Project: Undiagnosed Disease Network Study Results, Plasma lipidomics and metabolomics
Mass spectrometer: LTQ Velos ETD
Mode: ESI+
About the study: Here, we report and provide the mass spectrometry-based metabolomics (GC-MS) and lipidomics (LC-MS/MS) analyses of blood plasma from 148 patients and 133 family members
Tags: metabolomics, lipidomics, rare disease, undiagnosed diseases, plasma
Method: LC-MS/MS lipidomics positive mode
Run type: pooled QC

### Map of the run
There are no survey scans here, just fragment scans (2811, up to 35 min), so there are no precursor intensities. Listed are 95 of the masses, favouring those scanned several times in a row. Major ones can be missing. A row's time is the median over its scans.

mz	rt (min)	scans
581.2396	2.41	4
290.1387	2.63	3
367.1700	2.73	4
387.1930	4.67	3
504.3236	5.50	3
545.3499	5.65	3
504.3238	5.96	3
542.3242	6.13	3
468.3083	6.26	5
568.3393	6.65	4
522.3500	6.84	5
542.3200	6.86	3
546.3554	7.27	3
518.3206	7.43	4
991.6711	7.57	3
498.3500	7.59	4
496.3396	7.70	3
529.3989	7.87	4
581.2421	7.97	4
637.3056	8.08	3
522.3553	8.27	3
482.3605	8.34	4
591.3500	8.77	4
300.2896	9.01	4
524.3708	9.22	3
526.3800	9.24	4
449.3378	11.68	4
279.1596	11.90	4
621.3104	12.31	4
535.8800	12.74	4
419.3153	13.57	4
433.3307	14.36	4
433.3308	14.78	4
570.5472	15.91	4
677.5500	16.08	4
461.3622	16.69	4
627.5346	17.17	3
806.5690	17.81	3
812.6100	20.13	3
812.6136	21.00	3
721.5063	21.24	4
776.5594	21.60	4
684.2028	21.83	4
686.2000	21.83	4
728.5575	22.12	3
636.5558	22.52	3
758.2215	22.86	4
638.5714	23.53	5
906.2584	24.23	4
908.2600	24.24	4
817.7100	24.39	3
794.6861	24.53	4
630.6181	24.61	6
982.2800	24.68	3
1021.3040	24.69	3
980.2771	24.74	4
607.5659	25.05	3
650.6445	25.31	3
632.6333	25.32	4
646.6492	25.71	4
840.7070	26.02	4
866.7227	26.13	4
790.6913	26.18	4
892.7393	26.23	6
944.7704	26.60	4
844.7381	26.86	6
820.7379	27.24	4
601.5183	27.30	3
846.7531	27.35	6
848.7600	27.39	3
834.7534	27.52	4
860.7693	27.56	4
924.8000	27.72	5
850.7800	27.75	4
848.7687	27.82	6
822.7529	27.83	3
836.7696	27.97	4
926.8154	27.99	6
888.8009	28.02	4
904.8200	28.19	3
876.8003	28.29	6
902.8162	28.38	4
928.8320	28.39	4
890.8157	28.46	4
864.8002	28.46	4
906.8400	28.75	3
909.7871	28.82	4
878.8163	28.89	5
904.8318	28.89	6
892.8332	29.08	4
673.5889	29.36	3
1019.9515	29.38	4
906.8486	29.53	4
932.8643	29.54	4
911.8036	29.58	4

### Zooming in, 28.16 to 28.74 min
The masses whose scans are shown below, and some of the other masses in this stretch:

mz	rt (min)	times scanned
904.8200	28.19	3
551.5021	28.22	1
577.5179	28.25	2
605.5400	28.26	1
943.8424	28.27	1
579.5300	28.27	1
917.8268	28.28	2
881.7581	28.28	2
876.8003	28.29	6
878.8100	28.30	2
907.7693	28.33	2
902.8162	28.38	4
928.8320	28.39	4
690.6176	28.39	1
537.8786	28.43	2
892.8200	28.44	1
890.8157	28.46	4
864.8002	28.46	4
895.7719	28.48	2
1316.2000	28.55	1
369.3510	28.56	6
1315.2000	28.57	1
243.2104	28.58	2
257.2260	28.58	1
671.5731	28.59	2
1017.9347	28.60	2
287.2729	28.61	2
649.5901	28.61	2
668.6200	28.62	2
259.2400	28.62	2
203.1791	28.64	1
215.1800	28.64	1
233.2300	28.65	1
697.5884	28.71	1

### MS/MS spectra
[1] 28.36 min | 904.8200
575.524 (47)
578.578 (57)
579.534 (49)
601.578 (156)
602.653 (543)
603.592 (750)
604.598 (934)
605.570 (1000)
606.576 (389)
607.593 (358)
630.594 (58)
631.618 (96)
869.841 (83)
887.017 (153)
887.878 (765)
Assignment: Tentative composition C57H108NO6+. What was isolated is the M+2 isotope of that ion.

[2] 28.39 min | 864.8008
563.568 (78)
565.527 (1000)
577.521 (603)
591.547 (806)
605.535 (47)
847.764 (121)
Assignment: The ion is C54H106NO6+.

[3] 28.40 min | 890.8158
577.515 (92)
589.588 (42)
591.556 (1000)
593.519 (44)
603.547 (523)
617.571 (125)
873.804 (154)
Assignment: The ion is C56H108NO6+. This scan alone may not settle the call.

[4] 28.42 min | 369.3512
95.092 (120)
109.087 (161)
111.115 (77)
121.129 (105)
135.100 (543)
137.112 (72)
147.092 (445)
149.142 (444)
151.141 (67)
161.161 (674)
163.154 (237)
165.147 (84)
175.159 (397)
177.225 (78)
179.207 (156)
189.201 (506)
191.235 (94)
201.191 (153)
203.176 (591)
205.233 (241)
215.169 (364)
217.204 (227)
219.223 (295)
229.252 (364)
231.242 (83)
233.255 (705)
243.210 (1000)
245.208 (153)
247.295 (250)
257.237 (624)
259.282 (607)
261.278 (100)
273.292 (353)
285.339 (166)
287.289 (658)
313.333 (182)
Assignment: Tentative composition C27H45+. Some main peaks are unassigned, so the spectrum may be mixed.

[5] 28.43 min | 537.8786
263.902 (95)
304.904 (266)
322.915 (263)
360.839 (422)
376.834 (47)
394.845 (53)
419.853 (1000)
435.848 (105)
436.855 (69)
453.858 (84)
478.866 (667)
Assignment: Reads as inorganic or metal-containing ion.

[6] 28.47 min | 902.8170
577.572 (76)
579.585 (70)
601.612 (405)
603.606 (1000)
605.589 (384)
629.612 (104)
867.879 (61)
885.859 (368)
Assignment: Tentative composition C57H108NO6+.
Peak assignments: 629.612: C42H79NO2+•; 605.589: C40H77O3+; 603.606: C41H79O2+; 579.585: C42H75+

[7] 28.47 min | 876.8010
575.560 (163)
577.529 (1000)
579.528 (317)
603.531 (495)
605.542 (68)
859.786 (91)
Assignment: Tentative composition C55H106NO6+. This scan alone may not settle the call.

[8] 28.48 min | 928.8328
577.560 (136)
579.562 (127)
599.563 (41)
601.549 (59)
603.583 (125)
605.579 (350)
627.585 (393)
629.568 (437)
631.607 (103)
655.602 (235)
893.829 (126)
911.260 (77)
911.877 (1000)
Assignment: Tentative composition C59H110NO6+. This scan alone may not settle the call.

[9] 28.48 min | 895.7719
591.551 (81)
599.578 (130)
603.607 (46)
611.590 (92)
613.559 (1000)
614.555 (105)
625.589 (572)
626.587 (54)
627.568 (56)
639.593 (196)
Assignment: The ion is C56H104NaO6+. This scan alone may not settle the call.

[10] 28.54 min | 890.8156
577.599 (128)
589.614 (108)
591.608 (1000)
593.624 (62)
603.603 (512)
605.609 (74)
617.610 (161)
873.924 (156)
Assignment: Tentative composition C56H108NO6+.
Peak assignments: 593.624: C40H81O2+; 591.608: C40H79O2+

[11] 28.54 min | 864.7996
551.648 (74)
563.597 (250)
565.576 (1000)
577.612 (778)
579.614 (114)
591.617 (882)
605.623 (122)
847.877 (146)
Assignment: Tentative composition C54H106NO6+. This scan alone may not settle the call.

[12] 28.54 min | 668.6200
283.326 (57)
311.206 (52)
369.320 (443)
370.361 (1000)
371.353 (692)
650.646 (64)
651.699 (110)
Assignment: Tentative composition C41H82NO5+. This scan alone may not settle the call. Some main peaks are unassigned, so the spectrum may be mixed.

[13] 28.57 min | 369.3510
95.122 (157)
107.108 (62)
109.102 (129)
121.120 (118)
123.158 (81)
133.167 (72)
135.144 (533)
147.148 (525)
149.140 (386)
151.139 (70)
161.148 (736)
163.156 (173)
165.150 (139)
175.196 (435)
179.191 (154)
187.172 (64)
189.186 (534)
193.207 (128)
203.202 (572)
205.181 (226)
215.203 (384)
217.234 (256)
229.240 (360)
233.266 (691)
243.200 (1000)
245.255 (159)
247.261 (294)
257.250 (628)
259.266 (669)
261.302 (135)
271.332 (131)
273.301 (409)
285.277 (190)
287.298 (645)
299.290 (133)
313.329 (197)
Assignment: The ion is C27H45+. This scan alone may not settle the call. Some main peaks are unassigned, so the spectrum may be mixed.

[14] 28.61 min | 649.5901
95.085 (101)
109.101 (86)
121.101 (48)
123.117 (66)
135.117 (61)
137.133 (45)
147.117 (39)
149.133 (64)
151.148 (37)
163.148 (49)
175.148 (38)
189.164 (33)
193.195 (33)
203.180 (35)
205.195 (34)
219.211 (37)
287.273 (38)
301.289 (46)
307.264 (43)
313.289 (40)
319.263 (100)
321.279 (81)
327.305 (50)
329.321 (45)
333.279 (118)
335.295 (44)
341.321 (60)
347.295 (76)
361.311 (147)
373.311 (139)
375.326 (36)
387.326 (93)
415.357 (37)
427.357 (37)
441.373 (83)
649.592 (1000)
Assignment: Tentatively the lipid CE 18:2 (C45H76O2, [M+H]+).
Peak assignments: 649.592: C45H77O2+ (precursor); 441.373: C30H49O2+; 427.357: C29H47O2+; 415.357: C28H47O2+; 387.326: C26H43O2+; 375.326: C25H43O2+; 373.311: C25H41O2+; 361.311: C24H41O2+; 347.295: C23H39O2+; 341.321: C25H41+; 335.295: C22H39O2+; 333.279: C22H37O2+; 329.321: C24H41+; 327.305: C24H39+; 321.279: C21H37O2+; 319.263: C21H35O2+; 313.289: C23H37+; 307.264: C20H35O2+; 301.289: C22H37+; 287.273: C21H35+; 219.211: C16H27+; 205.195: C15H25+; 203.180: C15H23+; 193.195: C14H25+; 189.164: C14H21+; 175.148: C13H19+; 163.148: C12H19+; 151.148: C11H19+; 149.133: C11H17+; 147.117: C11H15+; 137.133: C10H17+; 135.117: C10H15+; 123.117: C9H15+; 121.101: C9H13+; 109.101: C8H13+; 95.085: C7H11+

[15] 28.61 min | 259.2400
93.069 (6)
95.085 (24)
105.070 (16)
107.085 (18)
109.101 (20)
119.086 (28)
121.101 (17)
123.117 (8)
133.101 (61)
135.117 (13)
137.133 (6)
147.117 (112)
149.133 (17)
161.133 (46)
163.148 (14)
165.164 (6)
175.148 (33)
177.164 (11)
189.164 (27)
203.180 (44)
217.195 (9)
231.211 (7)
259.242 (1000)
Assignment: Small ions: 165.164 C12H21+, 137.133 C10H17+, 123.117 C9H15+, 109.101 C8H13+, 107.085 C8H11+, 105.070 C8H9+, 95.085 C7H11+, 93.069 C7H9+.

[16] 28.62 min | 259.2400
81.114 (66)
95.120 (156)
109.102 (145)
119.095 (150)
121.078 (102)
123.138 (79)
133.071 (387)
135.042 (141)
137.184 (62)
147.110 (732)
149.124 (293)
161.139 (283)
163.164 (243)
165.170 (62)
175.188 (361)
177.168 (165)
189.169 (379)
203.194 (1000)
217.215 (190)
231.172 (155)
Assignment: Small ions: 109.102 C8H13+.

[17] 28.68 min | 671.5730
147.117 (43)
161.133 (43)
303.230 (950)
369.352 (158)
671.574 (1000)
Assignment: Elutes with scan 14, and together they fit one molecule, C45H76O2, as [M+H]+ there and [M+Na]+ here. Tentatively the lipid CE 18:2 (C45H76O2, [M+Na]+).
Peak assignments: 671.574: C45H76NaO2+ (precursor); 369.352: C27H45+; 303.230: C18H32NaO2+; 161.133: C12H17+; 147.117: C11H15+

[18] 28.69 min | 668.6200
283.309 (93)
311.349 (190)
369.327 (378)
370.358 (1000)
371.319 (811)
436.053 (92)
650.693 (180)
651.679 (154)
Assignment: Tentative composition C41H82NO5+. This scan alone may not settle the call.

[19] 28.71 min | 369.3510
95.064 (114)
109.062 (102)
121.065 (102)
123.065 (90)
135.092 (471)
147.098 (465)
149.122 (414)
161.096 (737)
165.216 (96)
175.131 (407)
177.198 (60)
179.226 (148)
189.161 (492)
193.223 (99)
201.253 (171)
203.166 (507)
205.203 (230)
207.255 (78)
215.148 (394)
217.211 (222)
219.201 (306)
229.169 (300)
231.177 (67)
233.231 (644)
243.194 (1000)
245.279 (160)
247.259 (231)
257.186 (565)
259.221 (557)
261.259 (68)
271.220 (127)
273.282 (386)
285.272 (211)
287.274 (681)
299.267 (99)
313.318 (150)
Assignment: Tentative composition C27H45+. This scan alone may not settle the call. Some main peaks are unassigned, so the spectrum may be mixed.

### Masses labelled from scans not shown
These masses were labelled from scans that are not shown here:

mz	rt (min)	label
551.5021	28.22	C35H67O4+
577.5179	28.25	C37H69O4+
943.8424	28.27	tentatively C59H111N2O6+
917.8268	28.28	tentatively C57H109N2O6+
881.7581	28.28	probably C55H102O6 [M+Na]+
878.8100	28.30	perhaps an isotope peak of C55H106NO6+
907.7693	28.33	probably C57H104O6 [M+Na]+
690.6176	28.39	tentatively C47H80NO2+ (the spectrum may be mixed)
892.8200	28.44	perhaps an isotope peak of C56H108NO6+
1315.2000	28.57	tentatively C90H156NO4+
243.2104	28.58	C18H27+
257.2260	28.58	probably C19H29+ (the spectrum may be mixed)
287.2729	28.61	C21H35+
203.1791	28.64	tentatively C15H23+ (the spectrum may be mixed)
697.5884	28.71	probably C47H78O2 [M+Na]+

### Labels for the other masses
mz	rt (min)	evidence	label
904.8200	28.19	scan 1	perhaps an isotope peak of C57H108NO6+
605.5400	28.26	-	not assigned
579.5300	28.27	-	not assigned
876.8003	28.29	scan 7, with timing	probably [M+NH4]+ of the molecule that gives 881.7581 (C55H102O6)
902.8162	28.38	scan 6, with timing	probably [M+NH4]+ of the molecule that gives 907.7693 (C57H104O6)
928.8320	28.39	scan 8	tentatively C59H110NO6+
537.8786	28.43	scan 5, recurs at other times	probably an inorganic or metal-containing ion (perhaps background, or a peak's tail)
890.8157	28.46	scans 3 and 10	probably C56H108NO6+
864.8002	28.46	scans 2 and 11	probably C54H106NO6+
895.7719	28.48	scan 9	probably C56H104NaO6+
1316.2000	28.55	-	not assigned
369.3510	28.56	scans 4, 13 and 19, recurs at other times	tentatively C27H45+ (the spectrum may be mixed) (perhaps background, or a peak's tail)
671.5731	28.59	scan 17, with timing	probably [M+Na]+ of the molecule that gives 649.5901 (tentatively CE 18:2)
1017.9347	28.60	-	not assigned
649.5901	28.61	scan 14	tentatively CE 18:2, C45H76O2 [M+H]+
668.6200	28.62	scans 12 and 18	tentatively C41H82NO5+ (the spectrum may be mixed)
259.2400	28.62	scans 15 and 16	not assigned
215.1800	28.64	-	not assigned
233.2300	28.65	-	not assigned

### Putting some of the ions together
- At 28.28 min, 2 masses probably come from one molecule, C55H102O6: 881.7581 [M+Na]+ and 876.8003 [M+NH4]+.
- At 28.33 min, 2 masses probably come from one molecule, C57H104O6: 907.7693 [M+Na]+ and 902.8162 [M+NH4]+.
- At 28.61 min, 2 masses probably come from one molecule, tentatively CE 18:2 (C45H76O2): 649.5901 [M+H]+ and 671.5731 [M+Na]+.